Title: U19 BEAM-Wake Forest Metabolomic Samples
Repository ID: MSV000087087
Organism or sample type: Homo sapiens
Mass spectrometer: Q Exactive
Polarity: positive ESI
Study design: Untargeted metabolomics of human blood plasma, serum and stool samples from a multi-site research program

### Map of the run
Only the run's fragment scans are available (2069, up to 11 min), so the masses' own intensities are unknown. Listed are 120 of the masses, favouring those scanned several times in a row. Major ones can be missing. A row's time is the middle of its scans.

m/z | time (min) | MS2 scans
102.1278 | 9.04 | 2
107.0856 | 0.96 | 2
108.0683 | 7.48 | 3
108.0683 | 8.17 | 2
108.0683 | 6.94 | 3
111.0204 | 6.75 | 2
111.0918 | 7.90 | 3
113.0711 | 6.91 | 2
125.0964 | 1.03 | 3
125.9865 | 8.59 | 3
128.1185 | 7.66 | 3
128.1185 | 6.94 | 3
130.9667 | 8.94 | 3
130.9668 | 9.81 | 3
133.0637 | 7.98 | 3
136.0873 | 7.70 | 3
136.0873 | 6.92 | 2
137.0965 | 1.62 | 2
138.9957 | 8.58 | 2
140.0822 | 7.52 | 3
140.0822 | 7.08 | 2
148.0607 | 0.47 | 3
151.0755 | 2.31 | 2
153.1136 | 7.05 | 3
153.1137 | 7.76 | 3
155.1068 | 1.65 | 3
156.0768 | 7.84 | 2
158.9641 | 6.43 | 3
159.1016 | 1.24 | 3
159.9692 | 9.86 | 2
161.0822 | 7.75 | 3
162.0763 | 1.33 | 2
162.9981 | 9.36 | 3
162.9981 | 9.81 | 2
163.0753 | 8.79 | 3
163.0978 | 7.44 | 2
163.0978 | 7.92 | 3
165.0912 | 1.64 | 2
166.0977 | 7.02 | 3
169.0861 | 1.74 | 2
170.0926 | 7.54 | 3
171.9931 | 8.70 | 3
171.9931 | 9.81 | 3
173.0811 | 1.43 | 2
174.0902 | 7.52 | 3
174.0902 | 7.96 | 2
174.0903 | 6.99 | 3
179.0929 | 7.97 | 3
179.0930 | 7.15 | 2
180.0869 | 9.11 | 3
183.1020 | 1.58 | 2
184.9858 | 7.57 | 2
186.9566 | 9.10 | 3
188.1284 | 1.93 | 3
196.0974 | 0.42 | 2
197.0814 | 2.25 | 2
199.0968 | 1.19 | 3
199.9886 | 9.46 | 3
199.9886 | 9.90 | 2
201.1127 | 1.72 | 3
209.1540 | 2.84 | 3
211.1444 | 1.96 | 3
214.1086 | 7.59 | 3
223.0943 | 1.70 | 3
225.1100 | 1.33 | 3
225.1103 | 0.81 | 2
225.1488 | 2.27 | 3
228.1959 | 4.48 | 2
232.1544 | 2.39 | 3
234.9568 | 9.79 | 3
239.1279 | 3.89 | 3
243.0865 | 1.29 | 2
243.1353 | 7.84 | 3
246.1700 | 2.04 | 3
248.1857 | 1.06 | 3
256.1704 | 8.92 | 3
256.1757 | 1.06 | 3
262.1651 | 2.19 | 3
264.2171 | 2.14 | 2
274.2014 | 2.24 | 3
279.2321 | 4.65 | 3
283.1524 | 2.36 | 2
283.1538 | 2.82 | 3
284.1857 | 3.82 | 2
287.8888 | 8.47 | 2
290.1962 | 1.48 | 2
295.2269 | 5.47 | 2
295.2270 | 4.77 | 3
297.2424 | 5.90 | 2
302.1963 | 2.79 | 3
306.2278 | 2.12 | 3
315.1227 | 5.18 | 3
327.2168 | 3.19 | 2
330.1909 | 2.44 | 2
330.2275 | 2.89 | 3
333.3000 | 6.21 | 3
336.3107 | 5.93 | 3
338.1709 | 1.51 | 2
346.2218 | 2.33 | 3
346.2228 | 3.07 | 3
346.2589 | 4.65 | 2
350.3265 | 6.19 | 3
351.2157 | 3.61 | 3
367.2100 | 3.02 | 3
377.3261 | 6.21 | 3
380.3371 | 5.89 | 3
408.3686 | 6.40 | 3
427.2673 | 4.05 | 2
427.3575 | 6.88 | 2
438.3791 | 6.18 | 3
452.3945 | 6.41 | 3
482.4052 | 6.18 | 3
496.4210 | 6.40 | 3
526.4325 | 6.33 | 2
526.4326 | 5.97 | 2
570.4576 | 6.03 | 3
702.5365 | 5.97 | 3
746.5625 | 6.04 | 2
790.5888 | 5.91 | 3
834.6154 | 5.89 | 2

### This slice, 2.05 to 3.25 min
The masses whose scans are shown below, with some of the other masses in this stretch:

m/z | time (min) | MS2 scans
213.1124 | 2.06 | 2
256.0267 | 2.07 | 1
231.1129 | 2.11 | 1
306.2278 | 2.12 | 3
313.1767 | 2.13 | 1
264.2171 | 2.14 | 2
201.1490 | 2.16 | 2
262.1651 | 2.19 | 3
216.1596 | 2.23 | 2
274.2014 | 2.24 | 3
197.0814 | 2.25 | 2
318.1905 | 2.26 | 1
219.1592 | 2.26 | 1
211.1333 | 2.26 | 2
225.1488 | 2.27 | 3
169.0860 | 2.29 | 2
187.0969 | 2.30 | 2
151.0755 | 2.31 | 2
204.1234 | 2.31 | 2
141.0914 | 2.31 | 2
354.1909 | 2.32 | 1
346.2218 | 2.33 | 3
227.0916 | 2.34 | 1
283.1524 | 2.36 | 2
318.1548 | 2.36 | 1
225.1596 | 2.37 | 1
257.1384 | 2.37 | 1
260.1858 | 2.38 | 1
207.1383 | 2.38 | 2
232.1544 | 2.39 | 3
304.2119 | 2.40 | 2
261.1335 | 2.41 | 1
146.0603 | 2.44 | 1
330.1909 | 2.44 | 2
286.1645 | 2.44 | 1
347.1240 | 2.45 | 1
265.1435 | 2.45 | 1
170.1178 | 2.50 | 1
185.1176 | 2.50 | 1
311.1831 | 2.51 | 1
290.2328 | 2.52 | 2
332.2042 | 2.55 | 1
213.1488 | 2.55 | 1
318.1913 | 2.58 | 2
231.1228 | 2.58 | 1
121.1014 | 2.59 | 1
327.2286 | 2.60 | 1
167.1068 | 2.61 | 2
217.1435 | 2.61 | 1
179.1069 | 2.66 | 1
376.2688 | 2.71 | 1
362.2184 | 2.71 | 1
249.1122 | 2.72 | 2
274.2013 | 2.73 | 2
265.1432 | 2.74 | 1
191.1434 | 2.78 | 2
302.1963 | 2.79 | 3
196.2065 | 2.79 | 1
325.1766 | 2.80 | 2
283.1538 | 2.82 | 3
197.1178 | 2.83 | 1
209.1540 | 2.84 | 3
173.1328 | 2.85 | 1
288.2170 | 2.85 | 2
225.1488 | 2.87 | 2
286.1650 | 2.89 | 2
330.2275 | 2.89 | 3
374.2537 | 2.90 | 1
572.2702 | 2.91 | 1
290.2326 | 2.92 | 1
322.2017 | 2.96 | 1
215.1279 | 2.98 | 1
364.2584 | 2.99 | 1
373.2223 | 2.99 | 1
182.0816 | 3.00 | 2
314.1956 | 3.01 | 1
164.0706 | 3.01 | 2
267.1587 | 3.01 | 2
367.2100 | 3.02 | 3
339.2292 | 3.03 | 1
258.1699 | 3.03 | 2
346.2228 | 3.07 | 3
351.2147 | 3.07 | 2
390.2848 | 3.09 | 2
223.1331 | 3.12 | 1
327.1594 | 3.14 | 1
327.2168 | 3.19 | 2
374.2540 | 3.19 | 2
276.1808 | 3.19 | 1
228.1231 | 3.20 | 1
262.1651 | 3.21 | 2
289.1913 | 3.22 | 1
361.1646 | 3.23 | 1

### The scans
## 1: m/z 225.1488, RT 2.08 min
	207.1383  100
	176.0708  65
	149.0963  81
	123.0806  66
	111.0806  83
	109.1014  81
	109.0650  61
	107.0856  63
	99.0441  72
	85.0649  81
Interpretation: Formula only (level 4): ion C13H21O3+; adduct uncertain.
Fragment ions:
  85.0649 = C5H9O+
  99.0441 = C5H7O2+
  107.0856 = C8H11+
  109.0650 = C7H9O+
  109.1014 = C8H13+
  111.0806 = C7H11O+
  123.0806 = C8H11O+
  149.0963 = C10H13O+ (loss of C3H8O2)
  207.1383 = C13H19O2+ (loss of H2O)

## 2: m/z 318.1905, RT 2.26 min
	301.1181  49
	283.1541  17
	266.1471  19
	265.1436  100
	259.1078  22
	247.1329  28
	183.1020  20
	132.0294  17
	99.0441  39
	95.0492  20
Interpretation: C15H28NO6+; most likely C15H24O6 as [M+NH4]+. No structure assigned.
Fragment ions:
  95.0492 = C6H7O+
  99.0441 = C5H7O2+
  183.1020 = C10H15O3+
  247.1329 = C15H19O3+
  265.1436 = C15H21O4+ (loss of 2 H2O + NH3)
  283.1541 = C15H23O5+ (loss of H2O + NH3)

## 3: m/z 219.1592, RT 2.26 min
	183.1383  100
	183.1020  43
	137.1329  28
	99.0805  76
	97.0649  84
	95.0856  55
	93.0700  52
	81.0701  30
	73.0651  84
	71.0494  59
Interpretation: C11H23O4+; most likely C11H22O4 as [M+H]+. No structure assigned.
Fragment ions:
  71.0494 = C4H7O+
  73.0651 = C4H9O+
  81.0701 = C6H9+
  93.0700 = C7H9+
  95.0856 = C7H11+
  97.0649 = C6H9O+
  99.0805 = C6H11O+
  137.1329 = C10H17+
  183.1383 = C11H19O2+ (loss of 2 H2O)

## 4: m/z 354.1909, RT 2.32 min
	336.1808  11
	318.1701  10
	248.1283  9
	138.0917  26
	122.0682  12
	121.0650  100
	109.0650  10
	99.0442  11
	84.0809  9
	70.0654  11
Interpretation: C18H28NO6+; most likely C18H27NO6 as [M+H]+. No structure assigned.
Fragment ions:
  70.0654 = C4H8N+
  84.0809 = C5H10N+
  99.0442 = C5H7O2+
  109.0650 = C7H9O+
  121.0650 = C8H9O+
  138.0917 = C8H12NO+
  248.1283 = C14H18NO3+
  318.1701 = C18H24NO4+ (loss of 2 H2O)
  336.1808 = C18H26NO5+ (loss of H2O)

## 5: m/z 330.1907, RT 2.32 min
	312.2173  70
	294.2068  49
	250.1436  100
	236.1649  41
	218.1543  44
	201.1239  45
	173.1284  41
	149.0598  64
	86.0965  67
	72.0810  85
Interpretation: Tentative composition C16H28NO6+. A better scan would help confirm this.
Fragment ions:
  72.0810 = C4H10N+
  86.0965 = C5H12N+
  149.0598 = C9H9O2+
  218.1543 = C14H20NO+
  236.1649 = C14H22NO2+ (loss of C2H6O4)
  250.1436 = C14H20NO3+

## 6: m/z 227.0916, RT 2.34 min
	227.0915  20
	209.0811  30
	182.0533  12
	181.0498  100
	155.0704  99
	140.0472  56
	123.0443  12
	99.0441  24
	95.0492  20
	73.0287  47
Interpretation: C11H15O5+; most likely C11H14O5 as [M+H]+. No structure assigned. Class: Organooxygen compounds.
Structure candidates for C11H14O5 [M+H]+, most likely first:
  COc1cc(C(=O)CCO)cc(OC)c1O: 44%
  COc1cc(C(=O)CCO)cc(CO)c1O: 3%
  other: 53%
Fragment ions:
  73.0287 = C3H5O2+
  95.0492 = C6H7O+
  99.0441 = C5H7O2+
  123.0443 = C7H7O2+
  140.0472 = C7H8O3+•
  155.0704 = C8H11O3+ (loss of C3H4O2)
  181.0498 = C9H9O4+ (loss of C2H6O)
  209.0811 = C11H13O4+ (loss of H2O)
  227.0915 = C11H15O5+ (precursor)

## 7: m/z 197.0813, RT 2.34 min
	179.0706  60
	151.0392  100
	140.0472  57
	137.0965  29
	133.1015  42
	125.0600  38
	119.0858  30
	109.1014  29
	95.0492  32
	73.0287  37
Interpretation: C10H13O4+; most likely C10H12O4 as [M+H]+. No structure assigned.
Structure candidates for C10H12O4 [M+H]+, most likely first:
  beta-Hydroxypropiovanillone, COc1cc(C(=O)CCO)ccc1O: 12%
  2,4'-dihydroxy-3'-methoxypropiophenone, COc1cc(C(=O)C(C)O)ccc1O: 4%
  other: 84%
Fragment ions:
  73.0287 = C3H5O2+
  95.0492 = C6H7O+
  109.1014 = C8H13+ (loss of C2O4)
  119.0858 = C9H11+ (loss of CH2O4)
  125.0600 = C7H9O2+ (loss of C3H4O2)
  140.0472 = C7H8O3+•
  151.0392 = C8H7O3+ (loss of C2H6O)
  179.0706 = C10H11O3+ (loss of H2O)

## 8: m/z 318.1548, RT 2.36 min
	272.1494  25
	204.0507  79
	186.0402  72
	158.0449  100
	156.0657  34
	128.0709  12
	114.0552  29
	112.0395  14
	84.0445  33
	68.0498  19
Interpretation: The ion is C14H24NO7+.
Fragment ions:
  68.0498 = C4H6N+
  84.0445 = C4H6NO+
  112.0395 = C5H6NO2+
  114.0552 = C5H8NO2+
  128.0709 = C6H10NO2+
  156.0657 = C7H10NO3+
  158.0449 = C6H8NO4+
  186.0402 = C7H8NO5+
  204.0507 = C7H10NO6+
  272.1494 = C13H22NO5+ (loss of CH2O2)

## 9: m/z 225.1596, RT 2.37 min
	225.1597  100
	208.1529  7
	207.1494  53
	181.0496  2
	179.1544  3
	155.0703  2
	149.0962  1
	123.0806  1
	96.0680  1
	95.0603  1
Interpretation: C12H21N2O2+; most likely C12H20N2O2 as [M+H]+. No structure assigned.
Fragment ions:
  179.1544 = C11H19N2+ (loss of CH2O2)
  207.1494 = C12H19N2O+ (loss of H2O)
  225.1597 = C12H21N2O2+ (precursor)

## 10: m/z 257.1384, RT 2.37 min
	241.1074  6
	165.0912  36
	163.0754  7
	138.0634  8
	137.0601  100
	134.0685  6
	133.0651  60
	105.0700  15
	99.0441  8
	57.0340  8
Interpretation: The ion is C13H21O5+.
Fragment ions:
  57.0340 = C3H5O+
  99.0441 = C5H7O2+
  105.0700 = C8H9+
  133.0651 = C9H9O+
  137.0601 = C8H9O2+
  163.0754 = C10H11O2+
  165.0912 = C10H13O2+ (loss of C3H8O3)
  241.1074 = C12H17O5+ (loss of CH4)

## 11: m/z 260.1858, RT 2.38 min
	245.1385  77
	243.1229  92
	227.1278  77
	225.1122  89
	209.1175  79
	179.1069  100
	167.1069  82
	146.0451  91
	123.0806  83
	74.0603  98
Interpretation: The ion is C13H26NO4+.
Fragment ions:
  123.0806 = C8H11O+
  167.1069 = C10H15O2+
  179.1069 = C11H15O2+

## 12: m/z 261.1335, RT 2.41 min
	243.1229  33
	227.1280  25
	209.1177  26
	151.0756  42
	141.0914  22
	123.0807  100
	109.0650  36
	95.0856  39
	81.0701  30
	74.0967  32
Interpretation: C12H21O6+; most likely C12H20O6 as [M+H]+. No structure assigned.
Fragment ions:
  81.0701 = C6H9+
  95.0856 = C7H11+
  109.0650 = C7H9O+
  123.0807 = C8H11O+
  141.0914 = C8H13O2+
  151.0756 = C9H11O2+
  243.1229 = C12H19O5+ (loss of H2O)

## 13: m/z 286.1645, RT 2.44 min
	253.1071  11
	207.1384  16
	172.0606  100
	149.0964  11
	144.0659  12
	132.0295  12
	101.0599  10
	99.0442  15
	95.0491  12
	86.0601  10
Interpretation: The ion is C14H24NO5+.
Fragment ions:
  86.0601 = C4H8NO+
  95.0491 = C6H7O+
  99.0442 = C5H7O2+
  101.0599 = C5H9O2+
  132.0295 = C4H6NO4+
  144.0659 = C6H10NO3+
  149.0964 = C10H13O+
  172.0606 = C7H10NO4+
  207.1384 = C13H19O2+ (loss of CH5NO3)

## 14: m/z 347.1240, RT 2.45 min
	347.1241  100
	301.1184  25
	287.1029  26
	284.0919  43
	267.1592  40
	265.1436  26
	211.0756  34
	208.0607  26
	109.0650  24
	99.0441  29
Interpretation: Tentative composition C17H19N2O6+.
Fragment ions:
  99.0441 = C5H7O2+
  109.0650 = C7H9O+
  208.0607 = C10H10NO4+
  211.0756 = C14H11O2+
  284.0919 = C16H14NO4+ (loss of CH5NO2)
  287.1029 = C15H15N2O4+ (loss of C2H4O2)
  301.1184 = C16H17N2O4+ (loss of CH2O2)
  347.1241 = C17H19N2O6+ (precursor)

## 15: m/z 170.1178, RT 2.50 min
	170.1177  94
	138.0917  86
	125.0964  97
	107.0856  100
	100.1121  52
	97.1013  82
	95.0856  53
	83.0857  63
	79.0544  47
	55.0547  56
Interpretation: The ion is C9H16NO2+.
Fragment ions:
  55.0547 = C4H7+
  79.0544 = C6H7+ (loss of C3H9NO2)
  83.0857 = C6H11+ (loss of C3H5NO2)
  95.0856 = C7H11+ (loss of C2H5NO2)
  97.1013 = C7H13+ (loss of C2H3NO2)
  100.1121 = C6H14N+ (loss of C3H2O2)
  107.0856 = C8H11+ (loss of CH5NO2)
  125.0964 = C8H13O+ (loss of CH3NO)
  138.0917 = C8H12NO+ (loss of CH4O)
  170.1177 = C9H16NO2+ (precursor)

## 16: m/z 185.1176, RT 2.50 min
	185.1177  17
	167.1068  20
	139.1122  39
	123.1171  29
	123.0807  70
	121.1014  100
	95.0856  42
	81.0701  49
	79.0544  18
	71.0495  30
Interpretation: C10H17O3+; most likely C10H16O3 as [M+H]+. No structure assigned.
Fragment ions:
  71.0495 = C4H7O+
  79.0544 = C6H7+
  81.0701 = C6H9+
  95.0856 = C7H11+ (loss of C3H6O3)
  121.1014 = C9H13+ (loss of CH2O2 + H2O)
  123.0807 = C8H11O+ (loss of C2H6O2)
  123.1171 = C9H15+ (loss of CH2O3)
  139.1122 = C9H15O+ (loss of CH2O2)
  167.1068 = C10H15O2+ (loss of H2O)
  185.1177 = C10H17O3+ (precursor)

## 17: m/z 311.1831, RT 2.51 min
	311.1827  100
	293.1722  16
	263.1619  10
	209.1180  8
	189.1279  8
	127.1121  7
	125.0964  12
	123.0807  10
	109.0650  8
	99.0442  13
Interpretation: Losses from the precursor: H2O to 293.1722. Low-mass fragments fit 127.1121 C8H15O+, 125.0964 C8H13O+, 109.0650 C7H9O+, 99.0442 C5H7O2+.

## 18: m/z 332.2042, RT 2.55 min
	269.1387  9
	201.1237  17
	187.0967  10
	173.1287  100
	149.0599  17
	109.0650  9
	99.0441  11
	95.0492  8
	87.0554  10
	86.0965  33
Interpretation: Low-mass fragments fit 173.1287 C8H17N2O2+, 109.0650 C7H9O+, 99.0441 C5H7O2+, 95.0492 C6H7O+, 87.0554 C3H7N2O+, 86.0965 C5H12N+.

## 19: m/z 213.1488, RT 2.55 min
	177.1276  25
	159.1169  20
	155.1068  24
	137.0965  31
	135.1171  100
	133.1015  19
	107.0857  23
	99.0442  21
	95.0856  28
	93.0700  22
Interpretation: The ion is C12H21O3+. A better scan would help confirm this.
Fragment ions:
  93.0700 = C7H9+
  95.0856 = C7H11+
  99.0442 = C5H7O2+
  107.0857 = C8H11+
  133.1015 = C10H13+
  135.1171 = C10H15+ (loss of C2H6O3)
  137.0965 = C9H13O+ (loss of C3H8O2)
  155.1068 = C9H15O2+ (loss of C3H6O)
  159.1169 = C12H15+ (loss of 3 H2O)
  177.1276 = C12H17O+ (loss of 2 H2O)

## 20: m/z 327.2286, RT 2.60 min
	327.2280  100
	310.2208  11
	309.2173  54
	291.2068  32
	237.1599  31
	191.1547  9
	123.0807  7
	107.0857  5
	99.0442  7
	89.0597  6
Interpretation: Tentative formulas, best first: C17H31N2O4+ 0.90. The first would be C17H30N2O4 as [M+H]+. If C17H31N2O4+: fragment formulas: 309.2173 C17H29N2O3+, 291.2068 C17H27N2O2+, 237.1599 C13H21N2O2+, 191.1547 C12H19N2+, 123.0807 C8H11O+, 107.0857 C8H11+, 99.0442 C5H7O2+. Losses from the precursor: H2O to 309.2173, 2 H2O to 291.2068.

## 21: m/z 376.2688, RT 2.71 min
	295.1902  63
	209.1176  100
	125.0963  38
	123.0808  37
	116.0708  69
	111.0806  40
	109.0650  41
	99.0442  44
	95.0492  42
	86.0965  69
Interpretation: Tentative composition C19H38NO6+.
Fragment ions:
  95.0492 = C6H7O+
  99.0442 = C5H7O2+
  109.0650 = C7H9O+
  111.0806 = C7H11O+
  123.0808 = C8H11O+
  125.0963 = C8H13O+
  295.1902 = C17H27O4+

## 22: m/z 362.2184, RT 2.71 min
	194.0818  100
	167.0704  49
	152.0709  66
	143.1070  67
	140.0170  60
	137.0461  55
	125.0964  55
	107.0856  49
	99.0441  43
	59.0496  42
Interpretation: Tentative composition C17H32NO7+. A better scan would help confirm this.
Fragment ions:
  59.0496 = C3H7O+
  99.0441 = C5H7O2+
  107.0856 = C8H11+
  125.0964 = C8H13O+
  143.1070 = C8H15O2+
  152.0709 = C8H10NO2+
  167.0704 = C9H11O3+
  194.0818 = C10H12NO3+

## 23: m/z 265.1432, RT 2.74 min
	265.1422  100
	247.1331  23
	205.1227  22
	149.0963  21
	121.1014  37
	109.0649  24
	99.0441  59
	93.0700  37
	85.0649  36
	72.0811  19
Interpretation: Losses from the precursor: H2O to 247.1331, C2H4O2 to 205.1227. Low-mass fragments fit 149.0963 C10H13O+, 121.1014 C9H13+, 109.0649 C7H9O+, 99.0441 C5H7O2+, 93.0700 C7H9+, 85.0649 C5H9O+, 72.0811 C4H10N+.

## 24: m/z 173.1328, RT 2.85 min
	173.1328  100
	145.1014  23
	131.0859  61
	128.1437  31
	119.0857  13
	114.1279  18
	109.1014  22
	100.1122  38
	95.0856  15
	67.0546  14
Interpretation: Losses from the precursor: C2H4 to 145.1014, C3H6 to 131.0859, C6H6 to 95.0856. Low-mass fragments fit 145.1014 C11H13+, 131.0859 C10H11+, 119.0857 C9H11+, 95.0856 C7H11+, 67.0546 C5H7+.

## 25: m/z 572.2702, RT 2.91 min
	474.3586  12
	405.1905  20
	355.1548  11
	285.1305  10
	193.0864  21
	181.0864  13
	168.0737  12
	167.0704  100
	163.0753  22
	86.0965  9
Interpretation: Tentatively Ssioriside, COc1cc(CC(CO)C(COC2OCC(O)C(O)C2O)Cc2cc(OC)c(O)c(OC)c2)cc(OC)c1O or a related isomer (C27H38O12, [M+NH4]+).
Fragment ions:
  163.0753 = C10H11O2+
  167.0704 = C9H11O3+
  181.0864 = C10H13O3+
  193.0864 = C11H13O3+
  405.1905 = C22H29O7+

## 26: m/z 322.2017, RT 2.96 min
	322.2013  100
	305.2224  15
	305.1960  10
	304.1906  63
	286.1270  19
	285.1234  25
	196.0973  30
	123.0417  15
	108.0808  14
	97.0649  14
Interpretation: C18H28NO4+; most likely C18H27NO4 as [M+H]+. No structure assigned.
Fragment ions:
  97.0649 = C6H9O+
  108.0808 = C7H10N+
  196.0973 = C10H14NO3+
  304.1906 = C18H26NO3+ (loss of H2O)
  322.2013 = C18H28NO4+ (precursor)

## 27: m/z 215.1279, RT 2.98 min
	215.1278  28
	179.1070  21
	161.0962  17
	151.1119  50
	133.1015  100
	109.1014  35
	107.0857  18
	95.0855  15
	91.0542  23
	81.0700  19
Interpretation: A weak lead: FA 11:2;O2, C11H18O4, [M+H]+.
Fragment ions:
  81.0700 = C6H9+
  91.0542 = C7H7+
  95.0855 = C7H11+
  107.0857 = C8H11+
  109.1014 = C8H13+
  133.1015 = C10H13+
  151.1119 = C10H15O+ (loss of CH2O2 + H2O)
  161.0962 = C11H13O+ (loss of 3 H2O)
  179.1070 = C11H15O2+ (loss of 2 H2O)
  215.1278 = C11H19O4+ (precursor)

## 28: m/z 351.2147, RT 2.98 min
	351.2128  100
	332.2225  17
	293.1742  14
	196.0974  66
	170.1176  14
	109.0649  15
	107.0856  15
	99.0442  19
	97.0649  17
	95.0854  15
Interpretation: Low-mass fragments fit 170.1176 C9H16NO2+, 109.0649 C7H9O+, 107.0856 C8H11+, 99.0442 C5H7O2+, 97.0649 C6H9O+, 95.0854 C7H11+.

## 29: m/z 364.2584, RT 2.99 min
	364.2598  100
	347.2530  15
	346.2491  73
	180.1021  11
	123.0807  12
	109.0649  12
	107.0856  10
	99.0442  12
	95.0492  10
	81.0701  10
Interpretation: Tentative formulas, best first: C20H34N3O3+ 0.80. The first would be C20H33N3O3 as [M+H]+. If C20H34N3O3+: assigned ions: 346.2491 C20H32N3O2+, 180.1021 C10H14NO2+, 123.0807 C8H11O+, 109.0649 C7H9O+, 107.0856 C8H11+, 99.0442 C5H7O2+, 95.0492 C6H7O+, 81.0701 C6H9+. Losses from the precursor: H2O to 346.2491.

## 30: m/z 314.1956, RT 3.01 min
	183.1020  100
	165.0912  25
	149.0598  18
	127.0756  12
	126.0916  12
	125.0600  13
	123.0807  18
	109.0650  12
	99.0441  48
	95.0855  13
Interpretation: Tentative composition C16H28NO5+.
Fragment ions:
  95.0855 = C7H11+
  99.0441 = C5H7O2+
  109.0650 = C7H9O+
  123.0807 = C8H11O+
  125.0600 = C7H9O2+
  127.0756 = C7H11O2+
  149.0598 = C9H9O2+
  165.0912 = C10H13O2+
  183.1020 = C10H15O3+

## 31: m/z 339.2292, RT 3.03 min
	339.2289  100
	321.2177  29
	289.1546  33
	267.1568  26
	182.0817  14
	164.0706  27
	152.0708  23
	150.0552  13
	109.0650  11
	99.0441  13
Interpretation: Low-mass fragments fit 152.0708 C8H10NO2+, 109.0650 C7H9O+, 99.0441 C5H7O2+.

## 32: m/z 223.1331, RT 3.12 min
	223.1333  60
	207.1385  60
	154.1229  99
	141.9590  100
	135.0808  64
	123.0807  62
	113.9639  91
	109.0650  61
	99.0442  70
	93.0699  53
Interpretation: The ion is C13H19O3+.
Structure candidates for C13H18O3 [M+H]+, most likely first:
  Annuionone B, CC(=O)C=CC1C2(C)COC1(C)CC(=O)C2: 11%
  (5-acetyl-4-methyl-2-bicyclo[2.2.2]oct-2-enyl) acetate, CC(=O)OC1=CC2(C)CCC1CC2C(C)=O: 7%
  other: 82%
Fragment ions:
  93.0699 = C7H9+
  99.0442 = C5H7O2+
  109.0650 = C7H9O+
  123.0807 = C8H11O+
  135.0808 = C9H11O+ (loss of C4H8O2)
  223.1333 = C13H19O3+ (precursor)

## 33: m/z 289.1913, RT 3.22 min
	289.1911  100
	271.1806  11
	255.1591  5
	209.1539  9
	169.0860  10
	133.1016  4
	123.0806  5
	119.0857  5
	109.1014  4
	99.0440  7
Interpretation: Losses from the precursor: H2O to 271.1806. Low-mass fragments fit 133.1016 C10H13+, 123.0806 C8H11O+, 119.0857 C9H11+, 109.1014 C8H13+, 99.0440 C5H7O2+.

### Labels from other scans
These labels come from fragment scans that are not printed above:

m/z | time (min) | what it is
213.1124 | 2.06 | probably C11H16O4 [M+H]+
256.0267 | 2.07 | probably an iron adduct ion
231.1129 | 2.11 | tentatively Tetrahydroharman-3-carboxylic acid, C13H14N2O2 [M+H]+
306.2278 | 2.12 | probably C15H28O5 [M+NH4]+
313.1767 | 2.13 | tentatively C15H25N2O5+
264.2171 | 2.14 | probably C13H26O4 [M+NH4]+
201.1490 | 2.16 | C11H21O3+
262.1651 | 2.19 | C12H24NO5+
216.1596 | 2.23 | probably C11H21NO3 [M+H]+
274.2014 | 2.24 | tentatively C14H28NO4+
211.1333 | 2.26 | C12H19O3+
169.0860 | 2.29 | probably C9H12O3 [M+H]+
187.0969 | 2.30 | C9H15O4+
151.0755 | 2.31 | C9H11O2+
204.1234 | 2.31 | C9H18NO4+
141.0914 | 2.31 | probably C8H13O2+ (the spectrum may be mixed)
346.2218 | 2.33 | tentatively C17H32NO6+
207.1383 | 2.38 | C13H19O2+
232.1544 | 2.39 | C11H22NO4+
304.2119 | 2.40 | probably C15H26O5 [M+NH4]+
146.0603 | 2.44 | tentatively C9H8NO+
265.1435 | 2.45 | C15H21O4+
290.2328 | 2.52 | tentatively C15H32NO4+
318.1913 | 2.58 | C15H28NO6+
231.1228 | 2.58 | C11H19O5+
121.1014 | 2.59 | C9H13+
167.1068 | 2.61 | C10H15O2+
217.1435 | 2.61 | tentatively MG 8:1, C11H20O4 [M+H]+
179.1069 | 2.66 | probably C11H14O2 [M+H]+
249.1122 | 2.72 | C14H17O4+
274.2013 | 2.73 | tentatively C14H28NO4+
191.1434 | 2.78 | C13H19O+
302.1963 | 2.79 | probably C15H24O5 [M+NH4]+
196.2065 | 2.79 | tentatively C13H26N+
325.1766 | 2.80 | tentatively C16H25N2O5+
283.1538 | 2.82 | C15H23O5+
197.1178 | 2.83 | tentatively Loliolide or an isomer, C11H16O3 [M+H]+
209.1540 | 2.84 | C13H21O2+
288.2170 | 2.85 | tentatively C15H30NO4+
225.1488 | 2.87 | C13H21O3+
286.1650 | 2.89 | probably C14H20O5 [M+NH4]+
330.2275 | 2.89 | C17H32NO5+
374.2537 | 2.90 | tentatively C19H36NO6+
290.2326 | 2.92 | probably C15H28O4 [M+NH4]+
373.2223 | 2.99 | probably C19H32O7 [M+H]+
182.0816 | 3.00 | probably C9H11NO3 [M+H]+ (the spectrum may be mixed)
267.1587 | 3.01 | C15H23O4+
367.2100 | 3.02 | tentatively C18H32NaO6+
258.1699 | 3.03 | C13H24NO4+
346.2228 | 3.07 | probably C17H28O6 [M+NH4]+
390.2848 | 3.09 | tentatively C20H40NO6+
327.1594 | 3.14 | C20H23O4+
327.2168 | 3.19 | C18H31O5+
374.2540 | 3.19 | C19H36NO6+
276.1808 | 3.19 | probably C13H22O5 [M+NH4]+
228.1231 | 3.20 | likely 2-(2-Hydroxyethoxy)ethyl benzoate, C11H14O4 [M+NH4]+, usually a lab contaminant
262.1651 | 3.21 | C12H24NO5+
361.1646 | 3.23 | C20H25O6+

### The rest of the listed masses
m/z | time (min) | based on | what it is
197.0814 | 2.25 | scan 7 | probably C10H12O4 [M+H]+
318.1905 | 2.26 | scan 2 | probably C15H24O6 [M+NH4]+
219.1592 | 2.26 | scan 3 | probably C11H22O4 [M+H]+
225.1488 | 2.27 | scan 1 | C13H21O3+
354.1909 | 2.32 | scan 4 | probably C18H27NO6 [M+H]+
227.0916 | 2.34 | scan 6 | probably C11H14O5 [M+H]+
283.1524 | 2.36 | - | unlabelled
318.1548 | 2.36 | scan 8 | C14H24NO7+
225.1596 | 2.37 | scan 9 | probably C12H20N2O2 [M+H]+
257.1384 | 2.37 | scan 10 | C13H21O5+
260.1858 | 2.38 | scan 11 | C13H26NO4+
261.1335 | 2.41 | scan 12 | probably C12H20O6 [M+H]+
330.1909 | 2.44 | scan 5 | tentatively C16H28NO6+
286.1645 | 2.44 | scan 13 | C14H24NO5+
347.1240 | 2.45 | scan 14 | tentatively C17H19N2O6+
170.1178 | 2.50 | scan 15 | C9H16NO2+
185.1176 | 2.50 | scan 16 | probably C10H16O3 [M+H]+
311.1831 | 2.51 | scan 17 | unlabelled
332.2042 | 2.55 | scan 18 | unlabelled
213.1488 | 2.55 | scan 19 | probably C12H21O3+
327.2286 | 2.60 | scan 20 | unlabelled
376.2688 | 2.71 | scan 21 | tentatively C19H38NO6+
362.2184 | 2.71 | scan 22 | tentatively C17H32NO7+
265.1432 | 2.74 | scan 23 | unlabelled
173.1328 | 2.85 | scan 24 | unlabelled
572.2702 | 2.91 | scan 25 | tentatively Ssioriside or an isomer, C27H38O12 [M+NH4]+
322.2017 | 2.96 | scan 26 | probably C18H27NO4 [M+H]+
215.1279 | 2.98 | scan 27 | tentatively FA 11:2;O2, C11H18O4 [M+H]+
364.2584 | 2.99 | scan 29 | unlabelled
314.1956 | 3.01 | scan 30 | tentatively C16H28NO5+
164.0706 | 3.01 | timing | probably [M+H-H2O]+ of the molecule that gives 182.0816 (C9H11NO3)
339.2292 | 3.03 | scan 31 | unlabelled
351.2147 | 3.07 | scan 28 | unlabelled
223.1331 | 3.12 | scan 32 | C13H19O3+
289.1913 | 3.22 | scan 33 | unlabelled

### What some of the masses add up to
- At 3.00 min, 2 masses probably come from one molecule, C9H11NO3: 182.0816 [M+H]+ and 164.0706 [M+H-H2O]+.